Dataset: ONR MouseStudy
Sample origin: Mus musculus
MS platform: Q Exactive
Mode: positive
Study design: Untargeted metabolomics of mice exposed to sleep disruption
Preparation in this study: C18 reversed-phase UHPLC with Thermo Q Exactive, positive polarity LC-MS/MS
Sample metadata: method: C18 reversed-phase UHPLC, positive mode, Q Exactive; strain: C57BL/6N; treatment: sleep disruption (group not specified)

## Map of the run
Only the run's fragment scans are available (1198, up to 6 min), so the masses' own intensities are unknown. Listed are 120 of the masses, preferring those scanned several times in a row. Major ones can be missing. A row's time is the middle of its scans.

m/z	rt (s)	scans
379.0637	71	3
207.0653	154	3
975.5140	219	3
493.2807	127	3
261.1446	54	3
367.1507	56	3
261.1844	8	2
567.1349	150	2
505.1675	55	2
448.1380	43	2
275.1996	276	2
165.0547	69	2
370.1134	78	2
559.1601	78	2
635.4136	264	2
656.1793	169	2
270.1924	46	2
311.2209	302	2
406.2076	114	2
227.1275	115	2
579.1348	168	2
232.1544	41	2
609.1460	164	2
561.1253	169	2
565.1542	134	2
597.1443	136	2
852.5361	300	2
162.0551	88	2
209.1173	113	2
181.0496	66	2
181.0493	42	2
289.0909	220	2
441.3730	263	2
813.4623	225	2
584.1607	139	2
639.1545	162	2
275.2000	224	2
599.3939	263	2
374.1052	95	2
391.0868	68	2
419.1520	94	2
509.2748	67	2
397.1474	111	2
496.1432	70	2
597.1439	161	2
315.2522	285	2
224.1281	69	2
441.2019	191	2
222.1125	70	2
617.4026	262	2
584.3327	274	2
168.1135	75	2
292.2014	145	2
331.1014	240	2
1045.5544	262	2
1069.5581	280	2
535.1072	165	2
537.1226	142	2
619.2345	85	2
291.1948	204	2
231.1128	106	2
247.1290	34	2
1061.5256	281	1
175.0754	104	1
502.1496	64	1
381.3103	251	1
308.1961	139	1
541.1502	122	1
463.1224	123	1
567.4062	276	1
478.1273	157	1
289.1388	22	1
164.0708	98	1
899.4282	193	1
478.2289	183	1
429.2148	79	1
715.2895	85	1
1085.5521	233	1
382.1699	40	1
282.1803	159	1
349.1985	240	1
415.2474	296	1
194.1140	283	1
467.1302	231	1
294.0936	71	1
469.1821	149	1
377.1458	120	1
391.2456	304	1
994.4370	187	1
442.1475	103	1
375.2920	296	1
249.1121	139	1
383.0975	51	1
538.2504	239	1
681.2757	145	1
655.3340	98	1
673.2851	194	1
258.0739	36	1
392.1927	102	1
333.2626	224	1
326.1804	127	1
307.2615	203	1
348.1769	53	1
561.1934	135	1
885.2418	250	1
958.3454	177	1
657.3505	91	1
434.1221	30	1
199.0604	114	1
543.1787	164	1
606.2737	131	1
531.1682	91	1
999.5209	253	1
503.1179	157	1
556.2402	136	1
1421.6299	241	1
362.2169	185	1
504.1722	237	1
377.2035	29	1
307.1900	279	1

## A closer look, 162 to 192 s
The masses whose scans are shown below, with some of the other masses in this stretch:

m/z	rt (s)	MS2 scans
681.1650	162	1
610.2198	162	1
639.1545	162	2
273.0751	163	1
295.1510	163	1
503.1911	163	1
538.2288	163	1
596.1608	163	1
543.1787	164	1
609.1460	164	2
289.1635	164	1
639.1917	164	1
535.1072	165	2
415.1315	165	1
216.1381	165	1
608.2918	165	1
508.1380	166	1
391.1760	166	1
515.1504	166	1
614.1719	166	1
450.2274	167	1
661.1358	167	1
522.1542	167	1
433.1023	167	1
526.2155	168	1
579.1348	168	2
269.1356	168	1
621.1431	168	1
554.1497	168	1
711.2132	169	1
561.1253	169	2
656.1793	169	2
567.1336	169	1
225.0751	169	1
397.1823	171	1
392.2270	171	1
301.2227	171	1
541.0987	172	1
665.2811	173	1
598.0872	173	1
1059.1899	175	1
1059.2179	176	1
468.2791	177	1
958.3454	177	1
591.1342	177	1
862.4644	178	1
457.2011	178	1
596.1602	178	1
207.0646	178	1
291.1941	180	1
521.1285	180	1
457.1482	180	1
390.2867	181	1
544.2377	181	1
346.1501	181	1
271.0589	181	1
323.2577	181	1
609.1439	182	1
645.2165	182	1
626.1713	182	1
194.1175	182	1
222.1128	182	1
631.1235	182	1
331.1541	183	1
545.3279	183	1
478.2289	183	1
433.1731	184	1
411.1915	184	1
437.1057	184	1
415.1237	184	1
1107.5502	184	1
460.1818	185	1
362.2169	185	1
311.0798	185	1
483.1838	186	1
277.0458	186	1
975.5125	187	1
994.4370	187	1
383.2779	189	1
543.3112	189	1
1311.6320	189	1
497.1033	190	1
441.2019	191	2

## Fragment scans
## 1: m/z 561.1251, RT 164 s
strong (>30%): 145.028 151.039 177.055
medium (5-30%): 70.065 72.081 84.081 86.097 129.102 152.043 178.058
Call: Low-mass fragments fit 86.097 C5H12N+, 84.081 C5H10N+, 72.081 C4H10N+, 70.065 C4H8N+.

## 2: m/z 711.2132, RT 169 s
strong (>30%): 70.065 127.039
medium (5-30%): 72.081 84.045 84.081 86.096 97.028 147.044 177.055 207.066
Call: Low-mass fragments fit 97.028 C5H5O2+, 86.096 C5H12N+, 84.081 C5H10N+, 84.045 C4H6NO+, 72.081 C4H10N+, 70.065 C4H8N+.

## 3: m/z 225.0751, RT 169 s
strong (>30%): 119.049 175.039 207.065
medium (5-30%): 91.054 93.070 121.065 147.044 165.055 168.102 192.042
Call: Likely Sinapic acid, COc1cc(C=CC(=O)O)cc(OC)c1O (C11H12O5, [M+H]+). Confidence 0.77. Class: Cinnamic acids and derivatives.
Candidates for C11H12O5 [M+H]+, with the chance of each:
  Sinapic acid, COc1cc(C=CC(=O)O)cc(OC)c1O, p=77%
  3-(4-hydroxy-2,5-dimethoxyphenyl)prop-2-enoic acid, COc1cc(C=CC(=O)O)c(OC)cc1O, p=4%
  3-(3,4-dihydroxy-5-methoxyphenyl)-2-methylprop-2-enoic acid, COc1cc(C=C(C)C(=O)O)cc(O)c1O, p=3%
  not listed, p=16%
Peak formulas, by exact mass:
  207.065 C11H11O4+
  192.042 C10H8O4+•
  175.039 C10H7O3+
  165.055 C9H9O3+
  147.044 C9H7O2+ coumaroyl acylium
  121.065 C8H9O+
  119.049 C8H7O+
  93.070 C7H9+
  91.054 C7H7+ benzyl/tropylium

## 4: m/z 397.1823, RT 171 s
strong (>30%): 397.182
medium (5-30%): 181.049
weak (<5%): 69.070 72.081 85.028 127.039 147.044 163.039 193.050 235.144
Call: Low-mass fragments fit 85.028 C4H5O2+, 72.081 C4H10N+, 69.070 C5H9+.

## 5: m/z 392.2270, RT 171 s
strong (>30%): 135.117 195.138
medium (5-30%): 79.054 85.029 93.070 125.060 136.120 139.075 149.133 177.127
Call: Putatively 2-[2-[(Z)-pent-2-enyl]-3-[3,4,5-trihydroxy-6-(hydroxymethyl)oxan-2-yl]oxycyclopentyl]acetic acid (C18H30O8, [M+NH4]+): CCC=CCC1C(CC(=O)O)CCC1OC1OC(CO)C(O)C(O)C1O No standard was run, so an isomer is possible.
Peak formulas, by exact mass:
  195.138 C12H19O2+
  177.127 C12H17O+
  149.133 C11H17+
  139.075 C8H11O2+
  135.117 C10H15+
  125.060 C7H9O2+
  93.070 C7H9+
  85.029 C4H5O2+
  79.054 C6H7+

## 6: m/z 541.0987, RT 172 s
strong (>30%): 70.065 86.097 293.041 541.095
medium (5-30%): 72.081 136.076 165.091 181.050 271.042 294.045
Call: Low-mass fragments fit 86.097 C5H12N+, 72.081 C4H10N+, 70.065 C4H8N+.

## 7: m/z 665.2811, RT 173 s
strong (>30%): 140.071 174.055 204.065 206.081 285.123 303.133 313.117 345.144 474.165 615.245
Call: Tentative composition C34H41N4O10+. Confidence 0.56.
Peak formulas, by exact mass:
  615.245 C33H35N4O8+
  474.165 C26H24N3O6+
  345.144 C18H21N2O5+
  313.117 C17H17N2O4+
  303.133 C16H19N2O4+
  285.123 C16H17N2O3+
  206.081 C11H12NO3+
  204.065 C11H10NO3+
  174.055 C10H8NO2+
  140.071 C7H10NO2+

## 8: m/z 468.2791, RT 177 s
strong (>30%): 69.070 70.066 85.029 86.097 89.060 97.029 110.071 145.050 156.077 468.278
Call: Low-mass fragments fit 156.077 C6H10N3O2+, 110.071 C5H8N3+, 97.029 C5H5O2+, 89.060 C4H9O2+, 86.097 C5H12N+, 85.029 C4H5O2+, 70.066 C4H8N+, 69.070 C5H9+.

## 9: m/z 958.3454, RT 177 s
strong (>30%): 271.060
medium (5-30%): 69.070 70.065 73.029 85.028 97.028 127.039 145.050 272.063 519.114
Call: Low-mass fragments fit 97.028 C5H5O2+, 85.028 C4H5O2+, 73.029 C3H5O2+, 70.065 C4H8N+, 69.070 C5H9+.

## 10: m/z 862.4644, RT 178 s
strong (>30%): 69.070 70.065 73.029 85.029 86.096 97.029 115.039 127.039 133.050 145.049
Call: Tentative composition C38H72NO20+. Confidence 0.54.
Peak formulas, by exact mass:
  145.049 C6H9O4+
  133.050 C5H9O4+
  115.039 C5H7O3+
  97.029 C5H5O2+
  85.029 C4H5O2+
  73.029 C3H5O2+
  69.070 C5H9+

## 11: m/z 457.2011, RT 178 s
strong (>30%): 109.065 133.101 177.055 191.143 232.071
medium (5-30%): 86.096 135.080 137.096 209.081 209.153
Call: Low-mass fragments fit 137.096 C9H13O+, 133.101 C10H13+, 109.065 C7H9O+, 86.096 C5H12N+.

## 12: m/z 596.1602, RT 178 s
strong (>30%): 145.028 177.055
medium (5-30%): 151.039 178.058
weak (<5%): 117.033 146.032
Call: Ion formula C26H30NO15+; adduct and structure open. Confidence 0.96.
Peak formulas, by exact mass:
  177.055 C10H9O3+
  151.039 C8H7O3+
  145.028 C9H5O2+

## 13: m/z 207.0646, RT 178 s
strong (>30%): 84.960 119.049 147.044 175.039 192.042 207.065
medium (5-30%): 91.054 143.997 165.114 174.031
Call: Likely Sinapic acid, COc1cc(C=CC(=O)O)cc(OC)c1O (C11H12O5, [M+H-H2O]+). Confidence 0.81. Class: Cinnamic acids and derivatives.
Candidates for C11H12O5 [M+H-H2O]+, with the chance of each:
  Sinapic acid, COc1cc(C=CC(=O)O)cc(OC)c1O, p=81%
  not listed, p=19%
Peak formulas, by exact mass:
  207.065 C11H11O4+ (precursor)
  192.042 C10H8O4+•
  175.039 C10H7O3+
  174.031 C10H6O3+•
  147.044 C9H7O2+ coumaroyl acylium
  119.049 C8H7O+
  91.054 C7H7+ benzyl/tropylium

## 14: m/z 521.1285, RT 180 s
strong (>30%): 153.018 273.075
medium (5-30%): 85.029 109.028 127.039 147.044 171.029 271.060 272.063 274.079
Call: Ion formula C24H25O13+; adduct and structure open. Confidence 1.00. Class: Flavonoids.
Peak formulas, by exact mass:
  273.075 C15H13O5+
  271.060 C15H11O5+
  171.029 C7H7O5+
  153.018 C7H5O4+
  147.044 C9H7O2+
  109.028 C6H5O2+
  85.029 C4H5O2+

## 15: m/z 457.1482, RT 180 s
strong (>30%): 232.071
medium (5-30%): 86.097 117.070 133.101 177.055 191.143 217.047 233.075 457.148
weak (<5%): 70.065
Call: Low-mass fragments fit 133.101 C10H13+, 117.070 C9H9+, 86.097 C5H12N+.

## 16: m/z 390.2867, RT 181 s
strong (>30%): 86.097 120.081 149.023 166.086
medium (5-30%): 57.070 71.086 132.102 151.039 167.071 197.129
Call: Tentative composition C20H40NO6+. A better scan would help confirm this. Confidence 0.66.
Peak formulas, by exact mass:
  167.071 C9H11O3+
  166.086 C9H12NO2+
  151.039 C8H7O3+
  149.023 C8H5O3+
  71.086 C5H11+
  57.070 C4H9+

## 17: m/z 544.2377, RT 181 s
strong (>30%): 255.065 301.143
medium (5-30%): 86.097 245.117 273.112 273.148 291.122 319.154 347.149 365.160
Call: Tentative composition C25H38NO12+. Confidence 0.69.
Peak formulas, by exact mass:
  365.160 C19H25O7+
  347.149 C19H23O6+
  319.154 C18H23O5+
  301.143 C18H21O4+
  291.122 C16H19O5+
  273.148 C17H21O3+
  273.112 C16H17O4+
  255.065 C15H11O4+
  245.117 C15H17O3+

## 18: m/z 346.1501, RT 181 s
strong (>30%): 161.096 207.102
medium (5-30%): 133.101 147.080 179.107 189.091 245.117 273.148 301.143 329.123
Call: C15H24NO8+; most likely C15H20O8 as [M+NH4]+. No structure assigned. Confidence 0.84.
Candidates for C15H20O8 [M+NH4]+, with the chance of each:
  CC(=CC=CCC(C)C(CC(=O)O)OC(=O)CC(=O)O)C(=O)O (in silico), p=10%
  not listed, p=90%
Peak formulas, by exact mass:
  329.123 C15H21O8+
  207.102 C12H15O3+
  189.091 C12H13O2+
  179.107 C11H15O2+
  161.096 C11H13O+
  147.080 C10H11O+
  133.101 C10H13+

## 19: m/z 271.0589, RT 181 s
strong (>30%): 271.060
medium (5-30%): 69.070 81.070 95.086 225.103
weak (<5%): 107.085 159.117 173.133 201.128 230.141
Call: Low-mass fragments fit 81.070 C6H9+, 69.070 C5H9+.

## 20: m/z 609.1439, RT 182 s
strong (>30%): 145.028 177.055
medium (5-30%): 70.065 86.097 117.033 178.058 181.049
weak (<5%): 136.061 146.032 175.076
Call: Tentative composition C27H29O16+. Confidence 0.73.
Peak formulas, by exact mass:
  181.049 C9H9O4+
  177.055 C10H9O3+
  145.028 C9H5O2+
  117.033 C8H5O+

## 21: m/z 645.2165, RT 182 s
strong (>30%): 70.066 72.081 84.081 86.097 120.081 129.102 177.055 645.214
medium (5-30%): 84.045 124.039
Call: Low-mass fragments fit 129.102 C6H13N2O+, 120.081 C8H10N+, 86.097 C5H12N+, 84.081 C5H10N+, 84.045 C4H6NO+, 72.081 C4H10N+, 70.066 C4H8N+.

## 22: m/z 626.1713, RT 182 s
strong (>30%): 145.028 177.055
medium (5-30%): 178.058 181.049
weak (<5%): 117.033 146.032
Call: C27H32NO16+; most likely C27H28O16 as [M+NH4]+. No structure assigned. Confidence 0.75.
Peak formulas, by exact mass:
  181.049 C9H9O4+
  177.055 C10H9O3+
  145.028 C9H5O2+

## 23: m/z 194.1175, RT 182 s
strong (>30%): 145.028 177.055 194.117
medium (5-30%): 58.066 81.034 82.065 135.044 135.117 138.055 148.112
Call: Tentative composition C11H16NO2+.

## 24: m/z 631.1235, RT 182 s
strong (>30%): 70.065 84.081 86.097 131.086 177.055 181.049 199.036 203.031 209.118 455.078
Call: Level 4: C17H32N2O21P+.
Peak formulas, by exact mass:
  209.118 C12H17O3+
  203.031 C4H12O7P+
  199.036 C5H12O6P+
  181.049 C9H9O4+
  177.055 C10H9O3+
  131.086 C10H11+
  86.097 C5H12N+
  84.081 C5H10N+
  70.065 C4H8N+

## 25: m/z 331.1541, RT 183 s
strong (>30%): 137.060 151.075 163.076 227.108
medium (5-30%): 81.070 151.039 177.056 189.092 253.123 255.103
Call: Low-mass fragments fit 81.070 C6H9+.

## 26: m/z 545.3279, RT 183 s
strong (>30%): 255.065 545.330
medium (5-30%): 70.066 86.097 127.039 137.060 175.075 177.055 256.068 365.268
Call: Low-mass fragments fit 86.097 C5H12N+, 70.066 C4H8N+.

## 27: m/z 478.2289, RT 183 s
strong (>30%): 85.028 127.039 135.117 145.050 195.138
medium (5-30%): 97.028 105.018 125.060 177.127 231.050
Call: C21H36NO11+; most likely C21H32O11 as [M+NH4]+. No structure assigned. Confidence 0.99.
Candidates for C21H32O11 [M+NH4]+, with the chance of each:
  CCC=CCC1C(CC(=O)O)CCC1OC1OC(COC(=O)CC(=O)O)C(O)C(O)C1O (in silico), p=12%
  not listed, p=88%
Peak formulas, by exact mass:
  231.050 C9H11O7+
  195.138 C12H19O2+
  177.127 C12H17O+
  145.050 C6H9O4+
  135.117 C10H15+
  125.060 C7H9O2+
  105.018 C3H5O4+
  97.028 C5H5O2+
  85.028 C4H5O2+

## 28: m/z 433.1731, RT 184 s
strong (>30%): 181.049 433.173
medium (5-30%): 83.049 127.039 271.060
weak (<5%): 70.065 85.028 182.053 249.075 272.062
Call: Tentatively COc1cc(C=CC(=O)NCCCCNC(=O)C=Cc2ccc(O)cc2)ccc1O (C23H26N2O5, [M+Na]+). Confidence 0.69. Class: Cinnamic acids and derivatives. Another ion of the same compound would help confirm this.
Peak formulas, by exact mass:
  433.173 C23H26N2NaO5+ (precursor)
  271.060 C15H11O5+
  249.075 C13H13O5+
  181.049 C9H9O4+
  85.028 C4H5O2+
  83.049 C5H7O+
  70.065 C4H8N+

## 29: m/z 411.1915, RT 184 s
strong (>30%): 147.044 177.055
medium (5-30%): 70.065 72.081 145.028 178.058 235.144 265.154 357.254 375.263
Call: Elutes with scan 28, and the two masses fit one molecule, C23H26N2O5, as [M+Na]+ there and [M+H]+ here. Tentatively COc1cc(C=CC(=O)NCCCCNC(=O)C=Cc2ccc(O)cc2)ccc1O (C23H26N2O5, [M+H]+). Confidence 0.70. Class: Cinnamic acids and derivatives.
Candidates for C23H26N2O5 [M+H]+, with the chance of each:
  COc1cc(C=CC(=O)NCCCCNC(=O)C=Cc2ccc(O)cc2)ccc1O, p=70%
  Coumaroyl feruloylputrescine, COc1cc(C=CC(=O)N(CCCCN)C(=O)C=Cc2ccc(O)cc2)ccc1O, p=4%
  not listed, p=26%
Peak formulas, by exact mass:
  265.154 C14H21N2O3+
  235.144 C13H19N2O2+
  177.055 C10H9O3+
  147.044 C9H7O2+
  145.028 C9H5O2+
  72.081 C4H10N+
  70.065 C4H8N+

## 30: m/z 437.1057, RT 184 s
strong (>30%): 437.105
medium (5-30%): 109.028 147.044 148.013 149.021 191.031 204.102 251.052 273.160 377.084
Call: C18H22NaO11+; most likely C18H22O11 as [M+Na]+. No structure assigned. Confidence 0.99.
Peak formulas, by exact mass:
  437.105 C18H22NaO11+ (precursor)
  377.084 C16H18NaO9+
  251.052 C10H12NaO6+
  191.031 C8H8NaO4+
  149.021 C6H6NaO3+
  148.013 C6H5NaO3+•
  147.044 C9H7O2+
  109.028 C6H5O2+

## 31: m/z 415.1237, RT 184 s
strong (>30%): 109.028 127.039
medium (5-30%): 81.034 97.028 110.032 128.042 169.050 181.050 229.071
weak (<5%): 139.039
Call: Appears at about the same time as scan 30, and together they fit one molecule, C18H22O11, as [M+Na]+ there and [M+H]+ here. So this ion is probably C18H23O11+.
Peak formulas, by exact mass:
  229.071 C10H13O6+
  181.050 C9H9O4+
  169.050 C8H9O4+
  139.039 C7H7O3+
  109.028 C6H5O2+
  97.028 C5H5O2+
  81.034 C5H5O+

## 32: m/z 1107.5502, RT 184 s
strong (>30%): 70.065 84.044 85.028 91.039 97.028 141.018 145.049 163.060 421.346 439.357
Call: Low-mass fragments fit 97.028 C5H5O2+, 91.039 C3H7O3+, 85.028 C4H5O2+, 84.044 C4H6NO+, 70.065 C4H8N+.

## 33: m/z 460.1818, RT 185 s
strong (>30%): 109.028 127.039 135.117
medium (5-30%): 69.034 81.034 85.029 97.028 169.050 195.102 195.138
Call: C20H30NO11+; most likely C20H26O11 as [M+NH4]+. No structure assigned. Confidence 0.82.
Peak formulas, by exact mass:
  195.138 C12H19O2+
  195.102 C11H15O3+
  169.050 C8H9O4+
  135.117 C10H15+
  109.028 C6H5O2+
  97.028 C5H5O2+
  85.029 C4H5O2+
  81.034 C5H5O+
  69.034 C4H5O+

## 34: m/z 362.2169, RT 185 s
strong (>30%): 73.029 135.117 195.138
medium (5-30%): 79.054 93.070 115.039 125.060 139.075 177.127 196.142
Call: Level 3: related to the [M+NH4]+ ion of 2-[2-[(Z)-pent-2-enyl]-3-[3,4,5-trihydroxy-6-(hydroxymethyl)oxan-2-yl]oxycyclopentyl]acetic acid, CCC=CCC1C(CC(=O)O)CCC1OC1OC(CO)C(O)C(O)C1O, with -CH2O (-30.0106 Da). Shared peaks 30, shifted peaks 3. That gives C17H28O7 ([M+NH4]+). Treat the relationship as a lead only.
Peak formulas, by exact mass:
  195.138 C12H19O2+
  177.127 C12H17O+
  139.075 C8H11O2+
  135.117 C10H15+
  125.060 C7H9O2+
  115.039 C5H7O3+
  93.070 C7H9+
  79.054 C6H7+

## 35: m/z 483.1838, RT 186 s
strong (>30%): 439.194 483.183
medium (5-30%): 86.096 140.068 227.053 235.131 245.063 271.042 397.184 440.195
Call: Elutes with scan 27, and together they fit one molecule, C21H32O11, as [M+NH4]+ there and [M+Na]+ here. Without that clue: Losses from the precursor: CO2 to 439.194, C3H2O3 to 397.184. Low-mass fragments fit 86.096 C5H12N+.

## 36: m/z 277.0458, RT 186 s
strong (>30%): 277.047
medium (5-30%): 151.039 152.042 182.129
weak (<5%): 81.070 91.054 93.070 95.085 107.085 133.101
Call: Tentative composition C15H10NaO4+. Another ion of the same compound would help confirm this.

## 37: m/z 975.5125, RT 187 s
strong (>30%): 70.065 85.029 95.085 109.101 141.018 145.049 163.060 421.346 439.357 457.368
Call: Low-mass fragments fit 109.101 C8H13+, 95.085 C7H11+, 85.029 C4H5O2+, 70.065 C4H8N+.

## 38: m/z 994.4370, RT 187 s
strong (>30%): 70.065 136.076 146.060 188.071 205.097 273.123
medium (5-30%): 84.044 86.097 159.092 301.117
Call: Low-mass fragments fit 159.092 C10H11N2+, 136.076 C8H10NO+, 86.097 C5H12N+, 84.044 C4H6NO+, 70.065 C4H8N+.

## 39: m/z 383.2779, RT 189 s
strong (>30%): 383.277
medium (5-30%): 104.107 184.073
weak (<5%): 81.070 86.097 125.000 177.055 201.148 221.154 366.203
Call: Low-mass fragments fit 104.107 C5H14NO+, 86.097 C5H12N+.

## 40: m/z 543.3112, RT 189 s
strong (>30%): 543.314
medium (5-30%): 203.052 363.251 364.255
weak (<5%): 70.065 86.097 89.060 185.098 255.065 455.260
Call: Low-mass fragments fit 89.060 C4H9O2+, 86.097 C5H12N+, 70.065 C4H8N+.

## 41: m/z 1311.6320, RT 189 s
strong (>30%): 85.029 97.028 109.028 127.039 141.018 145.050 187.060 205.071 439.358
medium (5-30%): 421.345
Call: Low-mass fragments fit 109.028 C6H5O2+, 97.028 C5H5O2+, 85.029 C4H5O2+.

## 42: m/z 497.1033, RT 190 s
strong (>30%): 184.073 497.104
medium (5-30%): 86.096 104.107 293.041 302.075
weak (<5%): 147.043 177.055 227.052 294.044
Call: Tentative formulas, best first: C20H21N2O13+ 0.68. The first would be C20H20N2O13 as [M+H]+. If C20H21N2O13+: fragment formulas: 293.041 C12H9N2O7+, 227.052 C5H11N2O8+, 177.055 C10H9O3+, 147.043 C9H7O2+, 86.096 C5H12N+.

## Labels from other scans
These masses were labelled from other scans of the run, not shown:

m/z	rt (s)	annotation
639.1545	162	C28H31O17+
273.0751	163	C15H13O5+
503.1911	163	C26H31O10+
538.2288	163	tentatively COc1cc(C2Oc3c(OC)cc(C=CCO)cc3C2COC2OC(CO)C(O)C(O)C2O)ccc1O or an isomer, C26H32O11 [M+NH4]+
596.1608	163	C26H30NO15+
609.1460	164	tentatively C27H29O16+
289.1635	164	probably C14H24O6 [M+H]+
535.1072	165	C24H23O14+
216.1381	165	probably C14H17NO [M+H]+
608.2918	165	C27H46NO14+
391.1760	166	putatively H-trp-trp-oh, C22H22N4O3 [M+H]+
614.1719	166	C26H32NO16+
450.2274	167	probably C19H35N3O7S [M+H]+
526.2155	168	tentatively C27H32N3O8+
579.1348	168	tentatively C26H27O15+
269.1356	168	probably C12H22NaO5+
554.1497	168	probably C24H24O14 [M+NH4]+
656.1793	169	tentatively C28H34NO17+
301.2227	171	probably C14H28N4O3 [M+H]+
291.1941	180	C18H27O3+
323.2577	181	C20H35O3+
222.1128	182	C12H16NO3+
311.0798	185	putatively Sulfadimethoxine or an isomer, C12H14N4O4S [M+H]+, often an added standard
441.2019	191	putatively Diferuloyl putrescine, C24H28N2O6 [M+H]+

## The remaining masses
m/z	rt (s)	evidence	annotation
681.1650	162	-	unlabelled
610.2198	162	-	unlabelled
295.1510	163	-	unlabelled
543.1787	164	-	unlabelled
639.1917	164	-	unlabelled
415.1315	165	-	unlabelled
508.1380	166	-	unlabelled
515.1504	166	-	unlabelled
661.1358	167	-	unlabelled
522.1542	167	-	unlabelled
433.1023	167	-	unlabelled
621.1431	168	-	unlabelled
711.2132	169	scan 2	unlabelled
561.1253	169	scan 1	unlabelled
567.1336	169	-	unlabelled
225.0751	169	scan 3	likely Sinapic acid, C11H12O5 [M+H]+
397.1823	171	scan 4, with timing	probably [M+Na]+ of the molecule that gives 392.2270 (C18H30O8)
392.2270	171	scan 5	putatively 2-[2-[(Z)-pent-2-enyl]-3-[3,4,5-trihydroxy-6-(hydroxymethyl)oxan-2-yl]oxycyclopentyl]acetic acid or an isomer, C18H30O8 [M+NH4]+
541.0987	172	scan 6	unlabelled
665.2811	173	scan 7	tentatively C34H41N4O10+
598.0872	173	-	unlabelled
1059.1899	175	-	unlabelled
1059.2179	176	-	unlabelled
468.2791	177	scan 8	unlabelled
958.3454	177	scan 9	unlabelled
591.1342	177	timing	probably [M+H-H2O]+ of the molecule that gives 626.1713 (C27H28O16)
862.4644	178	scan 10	tentatively C38H72NO20+
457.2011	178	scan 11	unlabelled
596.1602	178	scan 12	C26H30NO15+
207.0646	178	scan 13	likely Sinapic acid, C11H12O5 [M+H-H2O]+
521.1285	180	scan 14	C24H25O13+
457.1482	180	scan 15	unlabelled
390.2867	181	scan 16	tentatively C20H40NO6+
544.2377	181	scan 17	tentatively C25H38NO12+
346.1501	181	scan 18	probably C15H20O8 [M+NH4]+
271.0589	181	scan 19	unlabelled
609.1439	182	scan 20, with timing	probably [M+H]+ of the molecule that gives 626.1713 (C27H28O16)
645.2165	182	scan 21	unlabelled
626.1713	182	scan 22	probably C27H28O16 [M+NH4]+
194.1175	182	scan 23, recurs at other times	tentatively C11H16NO2+ (perhaps background, or a peak's tail)
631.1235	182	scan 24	C17H32N2O21P+
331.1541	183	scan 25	unlabelled
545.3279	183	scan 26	unlabelled
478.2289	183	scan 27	probably C21H32O11 [M+NH4]+
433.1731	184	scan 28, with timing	probably [M+Na]+ of the molecule that gives 411.1915 (C23H26N2O5)
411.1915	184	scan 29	tentatively COc1cc(C=CC(=O)NCCCCNC(=O)C=Cc2ccc(O)cc2)ccc1O, C23H26N2O5 [M+H]+
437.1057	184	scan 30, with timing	probably [M+Na]+ of the molecule that gives 415.1237 (C18H22O11)
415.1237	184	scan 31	probably C18H22O11 [M+H]+
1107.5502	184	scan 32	unlabelled
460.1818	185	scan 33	probably C20H26O11 [M+NH4]+
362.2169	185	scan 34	probably C17H28O7 [M+NH4]+
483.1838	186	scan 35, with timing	probably [M+Na]+ of the molecule that gives 478.2289 (C21H32O11)
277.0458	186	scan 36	tentatively C15H10NaO4+
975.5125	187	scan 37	unlabelled
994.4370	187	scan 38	unlabelled
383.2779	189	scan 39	unlabelled
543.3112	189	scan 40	unlabelled
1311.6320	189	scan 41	unlabelled
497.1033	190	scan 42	unlabelled

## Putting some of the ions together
- At 171 s, 2 masses probably come from one molecule, putatively 2-[2-[(Z)-pent-2-enyl]-3-[3,4,5-trihydroxy-6-(hydroxymethyl)oxan-2-yl]oxycyclopentyl]acetic acid or an isomer (C18H30O8): 392.2270 [M+NH4]+ and 397.1823 [M+Na]+.
- At 182 s, 3 masses probably come from one molecule, C27H28O16: 626.1713 [M+NH4]+, 609.1439 [M+H]+ and 591.1342 [M+H-H2O]+.
- At 183 s, 2 masses probably come from one molecule, C21H32O11: 478.2289 [M+NH4]+ and 483.1838 [M+Na]+.
- At 184 s, 2 masses probably come from one molecule, tentatively COc1cc(C=CC(=O)NCCCCNC(=O)C=Cc2ccc(O)cc2)ccc1O (C23H26N2O5): 411.1915 [M+H]+ and 433.1731 [M+Na]+.
- At 184 s, 2 masses probably come from one molecule, C18H22O11: 415.1237 [M+H]+ and 437.1057 [M+Na]+.